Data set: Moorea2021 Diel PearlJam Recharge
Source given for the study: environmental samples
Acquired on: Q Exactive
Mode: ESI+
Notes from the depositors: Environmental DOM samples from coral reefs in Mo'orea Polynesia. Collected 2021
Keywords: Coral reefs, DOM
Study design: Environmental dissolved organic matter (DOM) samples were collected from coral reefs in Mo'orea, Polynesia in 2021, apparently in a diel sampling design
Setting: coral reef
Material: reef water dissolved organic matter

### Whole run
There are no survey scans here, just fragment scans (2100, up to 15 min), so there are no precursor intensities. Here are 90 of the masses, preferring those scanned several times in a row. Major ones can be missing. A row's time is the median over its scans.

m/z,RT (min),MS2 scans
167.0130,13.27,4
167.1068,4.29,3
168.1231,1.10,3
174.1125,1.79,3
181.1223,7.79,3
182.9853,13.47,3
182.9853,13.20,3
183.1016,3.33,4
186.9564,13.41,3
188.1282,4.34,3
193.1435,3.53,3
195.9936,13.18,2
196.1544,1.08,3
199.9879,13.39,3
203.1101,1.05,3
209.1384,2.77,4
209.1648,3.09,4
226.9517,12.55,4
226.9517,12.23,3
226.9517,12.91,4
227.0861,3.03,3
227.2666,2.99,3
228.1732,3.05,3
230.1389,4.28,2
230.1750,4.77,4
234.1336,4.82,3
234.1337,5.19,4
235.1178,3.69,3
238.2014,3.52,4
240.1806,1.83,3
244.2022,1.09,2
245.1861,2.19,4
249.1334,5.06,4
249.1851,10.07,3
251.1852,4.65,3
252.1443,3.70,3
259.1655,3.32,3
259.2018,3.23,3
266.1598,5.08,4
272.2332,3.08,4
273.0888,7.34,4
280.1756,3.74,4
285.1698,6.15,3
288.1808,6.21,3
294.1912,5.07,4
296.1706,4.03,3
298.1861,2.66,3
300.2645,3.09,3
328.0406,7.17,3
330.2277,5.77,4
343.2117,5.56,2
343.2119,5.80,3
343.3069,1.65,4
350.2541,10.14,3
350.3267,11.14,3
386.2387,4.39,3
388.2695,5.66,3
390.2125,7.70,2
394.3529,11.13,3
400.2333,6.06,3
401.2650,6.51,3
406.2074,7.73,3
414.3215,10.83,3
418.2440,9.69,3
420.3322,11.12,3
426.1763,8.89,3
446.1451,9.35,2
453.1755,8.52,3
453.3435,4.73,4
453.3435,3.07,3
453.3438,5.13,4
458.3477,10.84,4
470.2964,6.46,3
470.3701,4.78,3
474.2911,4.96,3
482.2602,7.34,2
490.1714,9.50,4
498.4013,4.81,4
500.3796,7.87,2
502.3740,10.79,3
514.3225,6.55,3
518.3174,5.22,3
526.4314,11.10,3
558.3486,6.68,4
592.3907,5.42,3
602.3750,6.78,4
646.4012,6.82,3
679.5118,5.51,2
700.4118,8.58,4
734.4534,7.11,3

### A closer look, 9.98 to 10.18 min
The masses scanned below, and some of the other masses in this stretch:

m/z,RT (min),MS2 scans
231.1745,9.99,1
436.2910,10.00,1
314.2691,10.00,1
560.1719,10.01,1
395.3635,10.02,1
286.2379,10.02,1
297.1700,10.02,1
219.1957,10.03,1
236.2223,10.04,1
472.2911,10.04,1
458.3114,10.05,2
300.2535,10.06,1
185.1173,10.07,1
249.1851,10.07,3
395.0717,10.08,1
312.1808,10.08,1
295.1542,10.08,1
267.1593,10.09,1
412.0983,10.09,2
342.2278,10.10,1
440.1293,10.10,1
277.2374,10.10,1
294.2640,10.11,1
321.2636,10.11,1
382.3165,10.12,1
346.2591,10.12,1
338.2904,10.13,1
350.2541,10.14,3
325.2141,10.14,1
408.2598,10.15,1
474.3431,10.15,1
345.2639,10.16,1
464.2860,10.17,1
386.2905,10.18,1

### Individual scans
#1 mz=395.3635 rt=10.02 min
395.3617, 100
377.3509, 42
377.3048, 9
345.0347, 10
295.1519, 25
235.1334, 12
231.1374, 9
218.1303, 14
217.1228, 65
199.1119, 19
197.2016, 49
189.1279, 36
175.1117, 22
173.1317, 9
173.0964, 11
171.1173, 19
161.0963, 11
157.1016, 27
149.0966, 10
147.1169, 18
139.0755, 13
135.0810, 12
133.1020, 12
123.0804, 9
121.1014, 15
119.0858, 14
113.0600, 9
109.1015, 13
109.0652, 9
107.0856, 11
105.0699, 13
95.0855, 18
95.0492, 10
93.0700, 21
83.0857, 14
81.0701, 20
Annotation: By mass alone: 171.1173 C13H15+, 157.1016 C12H13+, 149.0966 C10H13O+, 147.1169 C11H15+, 135.0810 C9H11O+, 133.1020 C10H13+, 121.1014 C9H13+, 119.0858 C9H11+, 113.0600 C6H9O2+, 109.1015 C8H13+, 109.0652 C7H9O+, 107.0856 C8H11+, 105.0699 C8H9+, 95.0855 C7H11+, 95.0492 C6H7O+, 93.0700 C7H9+, 83.0857 C6H11+, 81.0701 C6H9+. No confident formula. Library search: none.

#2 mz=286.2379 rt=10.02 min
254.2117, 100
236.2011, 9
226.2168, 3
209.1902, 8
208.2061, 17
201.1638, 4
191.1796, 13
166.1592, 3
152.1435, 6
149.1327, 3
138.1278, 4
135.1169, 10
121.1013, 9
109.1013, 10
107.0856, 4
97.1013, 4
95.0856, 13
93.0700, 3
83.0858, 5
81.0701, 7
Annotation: Composition C16H32NO3+; not identified further.
Peak assignments:
- 81.0701 = C6H9+
- 83.0858 = C6H11+
- 95.0856 = C7H11+ (C9H21NO3 lost)
- 107.0856 = C8H11+
- 109.1013 = C8H13+ (C8H19NO3 lost)
- 121.1013 = C9H13+
- 135.1169 = C10H15+
- 152.1435 = C10H18N+ (C6H14O3 lost)
- 191.1796 = C14H23+
- 208.2061 = C14H26N+ (C2H6O3 lost)
- 209.1902 = C14H25O+ (C2H7NO2 lost)
- 236.2011 = C15H26NO+
- 254.2117 = C15H28NO2+ (CH4O lost)

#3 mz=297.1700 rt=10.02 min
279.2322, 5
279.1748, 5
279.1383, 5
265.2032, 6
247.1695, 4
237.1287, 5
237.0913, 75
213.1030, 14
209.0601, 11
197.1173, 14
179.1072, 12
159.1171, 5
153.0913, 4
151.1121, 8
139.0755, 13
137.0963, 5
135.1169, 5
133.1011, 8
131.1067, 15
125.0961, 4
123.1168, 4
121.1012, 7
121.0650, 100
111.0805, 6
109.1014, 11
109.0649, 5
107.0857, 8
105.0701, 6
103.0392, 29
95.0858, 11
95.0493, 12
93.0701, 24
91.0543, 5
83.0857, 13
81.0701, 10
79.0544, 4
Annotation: Ion formula probably C16H25O5+.
Peak assignments:
- 79.0544 = C6H7+
- 81.0701 = C6H9+
- 83.0857 = C6H11+
- 91.0543 = C7H7+
- 93.0701 = C7H9+
- 95.0493 = C6H7O+
- 95.0858 = C7H11+
- 103.0392 = C4H7O3+ (C12H18O2 lost)
- 105.0701 = C8H9+ (C8H16O5 lost)
- 107.0857 = C8H11+ (C8H14O5 lost)
- 109.0649 = C7H9O+ (C9H16O4 lost)
- 109.1014 = C8H13+ (C8H12O5 lost)
- 111.0805 = C7H11O+ (C9H14O4 lost)
- 121.0650 = C8H9O+ (C8H16O4 lost)
- 121.1012 = C9H13+ (C7H12O5 lost)
- 123.1168 = C9H15+ (C7H10O5 lost)
- 125.0961 = C8H13O+ (C8H12O4 lost)
- 131.1067 = C7H15O2+ (C9H10O3 lost)
- 133.1011 = C10H13+ (C6H12O5 lost)
- 135.1169 = C10H15+ (C6H10O5 lost)
- 137.0963 = C9H13O+ (C7H12O4 lost)
- 139.0755 = C8H11O2+ (C8H14O3 lost)
- 151.1121 = C10H15O+ (C6H10O4 lost)
- 153.0913 = C9H13O2+ (C7H12O3 lost)
- 159.1171 = C12H15+ (C4H10O5 lost)
- 179.1072 = C11H15O2+ (C5H10O3 lost)
- 197.1173 = C11H17O3+ (C5H8O2 lost)

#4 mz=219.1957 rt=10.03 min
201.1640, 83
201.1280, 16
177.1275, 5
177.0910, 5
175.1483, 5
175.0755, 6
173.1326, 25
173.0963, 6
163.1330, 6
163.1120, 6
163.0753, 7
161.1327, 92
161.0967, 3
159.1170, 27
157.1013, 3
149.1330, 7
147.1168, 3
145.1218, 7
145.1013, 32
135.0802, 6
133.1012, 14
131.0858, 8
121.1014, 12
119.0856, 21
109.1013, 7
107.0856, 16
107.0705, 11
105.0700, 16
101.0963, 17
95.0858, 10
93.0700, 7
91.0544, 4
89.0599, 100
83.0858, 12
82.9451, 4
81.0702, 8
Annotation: C12H27O3+; most likely C12H26O3 as [M+H]+. No structure assigned.

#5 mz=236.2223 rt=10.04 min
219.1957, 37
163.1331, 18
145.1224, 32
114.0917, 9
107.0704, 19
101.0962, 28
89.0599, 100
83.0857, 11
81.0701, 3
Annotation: Comes out with scan 4, and together they fit one molecule, C12H26O3, as [M+H]+ there and [M+NH4]+ here. [M+NH4]+ of C12H26O3, probably 1-[2-(2-butoxyethoxy)ethoxy]butane, CCCCOCCOCCOCCCC. Likely class: Organooxygen compounds.
Possible structures for C12H26O3 [M+NH4]+ (probability):
- 1-[2-(2-butoxyethoxy)ethoxy]butane, CCCCOCCOCCOCCCC, p=0.80
- something else, p=0.20
Peak assignments:
- 83.0857 = C6H11+
- 101.0962 = C6H13O+
- 107.0704 = C4H11O3+ (C8H19N lost)
- 163.1331 = C8H19O3+ (C4H11N lost)
- 219.1957 = C12H27O3+ (NH3 lost)

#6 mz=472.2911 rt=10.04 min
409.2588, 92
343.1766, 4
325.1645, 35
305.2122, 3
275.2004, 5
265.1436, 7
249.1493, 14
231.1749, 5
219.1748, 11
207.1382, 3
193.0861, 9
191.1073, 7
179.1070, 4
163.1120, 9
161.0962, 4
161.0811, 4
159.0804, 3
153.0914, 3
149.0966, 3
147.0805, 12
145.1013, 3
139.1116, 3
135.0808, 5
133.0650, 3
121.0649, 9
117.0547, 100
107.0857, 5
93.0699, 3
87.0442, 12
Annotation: C24H42NO8+; most likely C24H38O8 as [M+NH4]+. No structure assigned.
Peak assignments:
- 87.0442 = C4H7O2+
- 107.0857 = C8H11+
- 117.0547 = C5H9O3+
- 121.0649 = C8H9O+
- 135.0808 = C9H11O+
- 147.0805 = C10H11O+
- 161.0962 = C11H13O+
- 163.1120 = C11H15O+
- 191.1073 = C12H15O2+
- 193.0861 = C11H13O3+
- 219.1748 = C15H23O+
- 231.1749 = C16H23O+
- 249.1493 = C15H21O3+
- 265.1436 = C15H21O4+
- 275.2004 = C18H27O2+ (C6H15NO6 lost)
- 325.1645 = C17H25O6+ (C7H17NO2 lost)
- 409.2588 = C23H37O6+ (CH5NO2 lost)

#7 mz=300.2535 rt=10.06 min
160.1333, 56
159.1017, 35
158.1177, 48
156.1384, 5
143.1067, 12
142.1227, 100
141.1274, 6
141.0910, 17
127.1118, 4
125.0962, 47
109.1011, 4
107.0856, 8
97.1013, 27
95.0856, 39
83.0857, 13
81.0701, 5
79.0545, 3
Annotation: Composition C17H34NO3+; not identified further.
Peak assignments:
- 81.0701 = C6H9+
- 83.0857 = C6H11+
- 95.0856 = C7H11+
- 97.1013 = C7H13+
- 107.0856 = C8H11+
- 125.0962 = C8H13O+ (C9H21NO2 lost)
- 141.0910 = C8H13O2+ (C9H21NO lost)
- 141.1274 = C9H17O+ (C8H17NO2 lost)
- 142.1227 = C8H16NO+ (C9H18O2 lost)
- 143.1067 = C8H15O2+ (C9H19NO lost)
- 156.1384 = C9H18NO+ (C8H16O2 lost)
- 158.1177 = C8H16NO2+ (C9H18O lost)
- 159.1017 = C8H15O3+ (C9H19N lost)
- 160.1333 = C8H18NO2+ (C9H16O lost)

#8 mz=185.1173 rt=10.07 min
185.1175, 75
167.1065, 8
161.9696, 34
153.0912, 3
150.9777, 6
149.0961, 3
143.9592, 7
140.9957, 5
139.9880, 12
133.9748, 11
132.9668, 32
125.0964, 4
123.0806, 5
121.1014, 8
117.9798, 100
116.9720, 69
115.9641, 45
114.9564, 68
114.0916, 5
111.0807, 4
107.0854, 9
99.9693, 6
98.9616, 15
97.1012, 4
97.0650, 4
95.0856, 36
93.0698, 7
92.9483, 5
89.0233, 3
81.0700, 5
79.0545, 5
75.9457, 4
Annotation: Ion formula probably C10H17O3+. This scan alone may not settle the call. Much of the strong signal is not assigned to this ion.

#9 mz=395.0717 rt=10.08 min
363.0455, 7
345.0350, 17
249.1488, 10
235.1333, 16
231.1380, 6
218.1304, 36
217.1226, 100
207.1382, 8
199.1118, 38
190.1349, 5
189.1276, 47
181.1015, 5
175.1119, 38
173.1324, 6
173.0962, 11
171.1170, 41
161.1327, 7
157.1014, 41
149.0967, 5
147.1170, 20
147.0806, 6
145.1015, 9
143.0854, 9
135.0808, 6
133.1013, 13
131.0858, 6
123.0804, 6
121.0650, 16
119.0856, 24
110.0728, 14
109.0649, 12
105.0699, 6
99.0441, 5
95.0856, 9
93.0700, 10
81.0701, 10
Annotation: By mass alone: 173.1324 C13H17+, 171.1170 C13H15+, 161.1327 C12H17+, 157.1014 C12H13+, 147.1170 C11H15+, 145.1015 C11H13+, 143.0854 C11H11+, 135.0808 C9H11O+, 133.1013 C10H13+, 131.0858 C10H11+, 121.0650 C8H9O+, 119.0856 C9H11+, 109.0649 C7H9O+, 105.0699 C8H9+, 99.0441 C5H7O2+, 95.0856 C7H11+, 93.0700 C7H9+, 81.0701 C6H9+. No confident formula. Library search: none.

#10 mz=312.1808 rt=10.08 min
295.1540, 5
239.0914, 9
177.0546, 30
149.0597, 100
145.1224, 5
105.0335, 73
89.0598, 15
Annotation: Composition C16H26NO5+; not identified further. Likely class: Benzene and substituted derivatives.
Peak assignments:
- 89.0598 = C4H9O2+
- 105.0335 = C7H5O+
- 145.1224 = C8H17O2+ (C8H9NO3 lost)
- 149.0597 = C9H9O2+ (C7H17NO3 lost)
- 239.0914 = C12H15O5+ (C4H11N lost)
- 295.1540 = C16H23O5+ (NH3 lost)

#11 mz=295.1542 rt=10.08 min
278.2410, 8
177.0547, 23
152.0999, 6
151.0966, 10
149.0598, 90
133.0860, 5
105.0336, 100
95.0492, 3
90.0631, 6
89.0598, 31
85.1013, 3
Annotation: [M+H]+ of C16H22O5; a weak lead is 2-(2-butoxyethoxy)ethyl 2-oxo-2-phenylacetate, CCCCOCCOCCOC(=O)C(=O)c1ccccc1 or something close to it. Likely class: Benzene and substituted derivatives.
Possible structures for C16H22O5 [M+H]+ (probability):
- 2-(2-butoxyethoxy)ethyl 2-oxo-2-phenylacetate, CCCCOCCOCCOC(=O)C(=O)c1ccccc1, p=0.35
- something else, p=0.65
Peak assignments:
- 89.0598 = C4H9O2+
- 105.0336 = C7H5O+ (C9H18O4 lost)
- 133.0860 = C6H13O3+ (C10H10O2 lost)
- 149.0598 = C9H9O2+ (C7H14O3 lost)
- 151.0966 = C6H15O4+ (C10H8O lost)
- 177.0547 = C10H9O3+ (C6H14O2 lost)

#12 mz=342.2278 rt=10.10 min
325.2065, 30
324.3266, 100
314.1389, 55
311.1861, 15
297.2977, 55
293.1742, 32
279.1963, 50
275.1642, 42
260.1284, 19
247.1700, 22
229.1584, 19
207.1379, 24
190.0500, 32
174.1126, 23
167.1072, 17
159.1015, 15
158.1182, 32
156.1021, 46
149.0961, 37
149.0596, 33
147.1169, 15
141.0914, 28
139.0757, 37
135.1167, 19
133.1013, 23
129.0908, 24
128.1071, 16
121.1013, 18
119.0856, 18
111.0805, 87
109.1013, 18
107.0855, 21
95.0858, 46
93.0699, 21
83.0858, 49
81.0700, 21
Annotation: Composition C18H32NO5+; not identified further.
Peak assignments:
- 81.0700 = C6H9+
- 83.0858 = C6H11+
- 93.0699 = C7H9+
- 95.0858 = C7H11+
- 107.0855 = C8H11+
- 109.1013 = C8H13+
- 111.0805 = C7H11O+
- 119.0856 = C9H11+
- 121.1013 = C9H13+
- 129.0908 = C7H13O2+
- 133.1013 = C10H13+
- 135.1167 = C10H15+
- 139.0757 = C8H11O2+
- 141.0914 = C8H13O2+
- 147.1169 = C11H15+ (C7H17NO5 lost)
- 149.0596 = C9H9O2+
- 149.0961 = C10H13O+ (C8H19NO4 lost)
- 156.1021 = C8H14NO2+ (C10H18O3 lost)
- 158.1182 = C8H16NO2+ (C10H16O3 lost)
- 159.1015 = C8H15O3+ (C10H17NO2 lost)
- 167.1072 = C10H15O2+ (C8H17NO3 lost)
- 174.1126 = C8H16NO3+ (C10H16O2 lost)
- 207.1379 = C13H19O2+ (C5H13NO3 lost)
- 229.1584 = C16H21O+
- 247.1700 = C16H23O2+
- 275.1642 = C17H23O3+
- 279.1963 = C17H27O3+ (CH5NO2 lost)
- 293.1742 = C17H25O4+
- 311.1861 = C17H27O5+ (CH5N lost)

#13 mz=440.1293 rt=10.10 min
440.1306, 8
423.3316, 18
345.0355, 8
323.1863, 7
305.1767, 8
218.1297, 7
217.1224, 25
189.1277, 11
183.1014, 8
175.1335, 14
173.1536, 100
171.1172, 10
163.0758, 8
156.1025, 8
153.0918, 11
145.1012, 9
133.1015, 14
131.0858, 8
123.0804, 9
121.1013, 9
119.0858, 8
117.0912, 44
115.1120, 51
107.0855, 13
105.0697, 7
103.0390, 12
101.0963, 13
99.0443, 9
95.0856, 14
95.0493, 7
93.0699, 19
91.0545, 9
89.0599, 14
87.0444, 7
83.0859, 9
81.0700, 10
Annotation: By mass alone: 171.1172 C13H15+, 156.1025 C8H14NO2+, 153.0918 C9H13O2+, 145.1012 C11H13+, 133.1015 C10H13+, 131.0858 C10H11+, 121.1013 C9H13+, 119.0858 C9H11+, 117.0912 C6H13O2+, 115.1120 C7H15O+, 107.0855 C8H11+, 105.0697 C8H9+, 103.0390 C4H7O3+, 101.0963 C6H13O+, 99.0443 C5H7O2+, 95.0856 C7H11+, 95.0493 C6H7O+, 93.0699 C7H9+, 91.0545 C7H7+, 89.0599 C4H9O2+, 87.0444 C4H7O2+, 83.0859 C6H11+, 81.0700 C6H9+. Candidate ion formulas, none certain: C18H22N3O10+, score 0.10. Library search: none.

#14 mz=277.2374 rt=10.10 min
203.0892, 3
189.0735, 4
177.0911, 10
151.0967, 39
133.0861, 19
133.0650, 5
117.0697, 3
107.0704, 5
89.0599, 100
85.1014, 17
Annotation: [M+H]+ of C15H32O4, probably 2-[2-(2-nonoxyethoxy)ethoxy]ethanol, CCCCCCCCCOCCOCCOCCO. Likely class: Organooxygen compounds.
Possible structures for C15H32O4 [M+H]+ (probability):
- 2-[2-(2-nonoxyethoxy)ethoxy]ethanol, CCCCCCCCCOCCOCCOCCO, p=0.72
- 2-[2-[2-(2-methyloctoxy)ethoxy]ethoxy]ethanol, CCCCCCC(C)COCCOCCOCCO, p=0.03
- something else, p=0.25
Peak assignments:
- 85.1014 = C6H13+ (C9H20O4 lost)
- 107.0704 = C4H11O3+ (C11H22O lost)
- 151.0967 = C6H15O4+ (C9H18 lost)

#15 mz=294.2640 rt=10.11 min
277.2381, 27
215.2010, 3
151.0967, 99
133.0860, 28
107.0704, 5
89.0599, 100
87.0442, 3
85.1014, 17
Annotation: Comes out with scan 14, and the two masses fit one molecule, C15H32O4, as [M+H]+ there and [M+NH4]+ here. So this ion is probably C15H36NO4+.
Possible structures for C15H32O4 [M+NH4]+ (probability):
- 2-[2-(2-nonoxyethoxy)ethoxy]ethanol, CCCCCCCCCOCCOCCOCCO, p=0.45
- 2-[2-[2-(7-methyloctoxy)ethoxy]ethoxy]ethanol, CC(C)CCCCCCOCCOCCOCCO, p=0.04
- something else, p=0.51
Peak assignments:
- 85.1014 = C6H13+
- 107.0704 = C4H11O3+ (C11H25NO lost)
- 151.0967 = C6H15O4+ (C9H21N lost)
- 277.2381 = C15H33O4+ (NH3 lost)

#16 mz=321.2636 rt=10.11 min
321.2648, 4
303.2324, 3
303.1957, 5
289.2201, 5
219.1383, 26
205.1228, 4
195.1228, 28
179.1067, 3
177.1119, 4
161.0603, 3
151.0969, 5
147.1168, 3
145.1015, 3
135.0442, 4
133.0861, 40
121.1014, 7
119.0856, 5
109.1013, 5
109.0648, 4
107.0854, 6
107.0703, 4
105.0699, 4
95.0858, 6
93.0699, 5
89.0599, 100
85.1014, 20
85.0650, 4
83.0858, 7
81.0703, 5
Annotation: [M+H]+ of C17H36O5; a weak lead is 2-[2-[2-(2-nonoxyethoxy)ethoxy]ethoxy]ethanol, CCCCCCCCCOCCOCCOCCOCCO or something close to it. Likely class: Organooxygen compounds.
Possible structures for C17H36O5 [M+H]+ (probability):
- 2-[2-[2-(2-nonoxyethoxy)ethoxy]ethoxy]ethanol, CCCCCCCCCOCCOCCOCCOCCO, p=0.20
- something else, p=0.80
Peak assignments:
- 81.0703 = C6H9+
- 83.0858 = C6H11+
- 85.0650 = C5H9O+
- 85.1014 = C6H13+
- 93.0699 = C7H9+
- 95.0858 = C7H11+
- 107.0703 = C4H11O3+
- 107.0854 = C8H11+
- 109.1013 = C8H13+
- 119.0856 = C9H11+
- 121.1014 = C9H13+
- 151.0969 = C6H15O4+ (C11H22O lost)
- 195.1228 = C8H19O5+ (C9H18 lost)
- 321.2648 = C17H37O5+ precursor

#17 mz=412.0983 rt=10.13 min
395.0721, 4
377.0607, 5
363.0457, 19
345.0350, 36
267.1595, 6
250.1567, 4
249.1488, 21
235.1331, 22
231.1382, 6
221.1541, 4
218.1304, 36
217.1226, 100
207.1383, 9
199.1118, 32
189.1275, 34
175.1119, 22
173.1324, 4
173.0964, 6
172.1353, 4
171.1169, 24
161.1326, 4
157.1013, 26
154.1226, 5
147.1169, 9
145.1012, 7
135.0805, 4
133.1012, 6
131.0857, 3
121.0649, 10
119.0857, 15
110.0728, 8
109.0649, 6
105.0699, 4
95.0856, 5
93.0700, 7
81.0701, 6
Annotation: By mass alone: 171.1169 C13H15+, 157.1013 C12H13+, 147.1169 C11H15+, 145.1012 C11H13+, 133.1012 C10H13+, 121.0649 C8H9O+, 119.0857 C9H11+, 109.0649 C7H9O+, 93.0700 C7H9+, 81.0701 C6H9+. Candidate ion formulas, none certain: C17H22N3O5S2+, score 0.09. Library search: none.

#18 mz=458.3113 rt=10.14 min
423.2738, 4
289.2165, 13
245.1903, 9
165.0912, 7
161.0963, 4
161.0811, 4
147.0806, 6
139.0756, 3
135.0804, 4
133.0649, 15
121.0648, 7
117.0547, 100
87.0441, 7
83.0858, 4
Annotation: C24H44NO7+; most likely C24H40O7 as [M+NH4]+. No structure assigned.
Peak assignments:
- 87.0441 = C4H7O2+
- 117.0547 = C5H9O3+
- 121.0648 = C8H9O+
- 133.0649 = C9H9O+
- 147.0806 = C10H11O+
- 165.0912 = C10H13O2+
- 245.1903 = C17H25O+
- 423.2738 = C24H39O6+ (H2O + NH3 lost)

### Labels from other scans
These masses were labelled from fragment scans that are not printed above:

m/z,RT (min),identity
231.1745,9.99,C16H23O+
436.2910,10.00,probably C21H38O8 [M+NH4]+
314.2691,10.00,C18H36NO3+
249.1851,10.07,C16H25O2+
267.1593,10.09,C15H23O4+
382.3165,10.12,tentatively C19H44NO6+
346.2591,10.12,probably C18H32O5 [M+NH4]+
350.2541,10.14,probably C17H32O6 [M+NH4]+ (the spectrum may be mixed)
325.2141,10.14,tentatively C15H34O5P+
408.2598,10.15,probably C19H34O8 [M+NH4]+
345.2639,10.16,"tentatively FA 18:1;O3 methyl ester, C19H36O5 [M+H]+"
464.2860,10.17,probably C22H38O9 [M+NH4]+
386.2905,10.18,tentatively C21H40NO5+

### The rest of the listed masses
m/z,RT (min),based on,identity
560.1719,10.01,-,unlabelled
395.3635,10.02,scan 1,unlabelled
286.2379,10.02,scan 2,C16H32NO3+
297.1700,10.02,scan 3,tentatively C16H25O5+
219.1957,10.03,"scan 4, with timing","probably [M+H]+ of the molecule that gives 236.2223 (likely 1-[2-(2-butoxyethoxy)ethoxy]butane), usually a lab contaminant"
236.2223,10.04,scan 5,"likely 1-[2-(2-butoxyethoxy)ethoxy]butane, C12H26O3 [M+NH4]+, usually a lab contaminant"
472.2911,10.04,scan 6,probably C24H38O8 [M+NH4]+
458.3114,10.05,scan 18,probably C24H40O7 [M+NH4]+
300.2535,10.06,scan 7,C17H34NO3+
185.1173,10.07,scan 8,tentatively C10H17O3+ (the spectrum may be mixed)
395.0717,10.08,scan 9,unlabelled
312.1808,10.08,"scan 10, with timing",probably [M+NH4]+ of the molecule that gives 295.1542 (C16H22O5)
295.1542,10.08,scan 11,"tentatively 2-(2-butoxyethoxy)ethyl 2-oxo-2-phenylacetate or an isomer, C16H22O5 [M+H]+"
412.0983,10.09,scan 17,unlabelled
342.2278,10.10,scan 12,C18H32NO5+
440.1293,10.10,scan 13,unlabelled
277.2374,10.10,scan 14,"likely 2-[2-(2-nonoxyethoxy)ethoxy]ethanol, C15H32O4 [M+H]+, usually a lab contaminant"
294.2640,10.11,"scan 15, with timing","probably [M+NH4]+ of the molecule that gives 277.2374 (likely 2-[2-(2-nonoxyethoxy)ethoxy]ethanol), usually a lab contaminant"
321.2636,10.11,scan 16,"tentatively 2-[2-[2-(2-nonoxyethoxy)ethoxy]ethoxy]ethanol or an isomer, C17H36O5 [M+H]+, usually a lab contaminant"
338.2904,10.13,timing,"probably [M+NH4]+ of the molecule that gives 321.2636 (C17H36O5), usually a lab contaminant"
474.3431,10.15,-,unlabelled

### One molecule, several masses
- At 10.04 min, 2 masses probably come from one molecule, likely 1-[2-(2-butoxyethoxy)ethoxy]butane (C12H26O3), usually a lab contaminant: 236.2223 [M+NH4]+ and 219.1957 [M+H]+.
- At 10.08 min, 2 masses probably come from one molecule, tentatively 2-(2-butoxyethoxy)ethyl 2-oxo-2-phenylacetate or an isomer (C16H22O5): 295.1542 [M+H]+ and 312.1808 [M+NH4]+.
- At 10.10 min, 2 masses probably come from one molecule, likely 2-[2-(2-nonoxyethoxy)ethoxy]ethanol (C15H32O4), usually a lab contaminant: 277.2374 [M+H]+ and 294.2640 [M+NH4]+.
- At 10.11 min, 2 masses probably come from one molecule, tentatively 2-[2-[2-(2-nonoxyethoxy)ethoxy]ethoxy]ethanol or an isomer (C17H36O5), usually a lab contaminant: 321.2636 [M+H]+ and 338.2904 [M+NH4]+.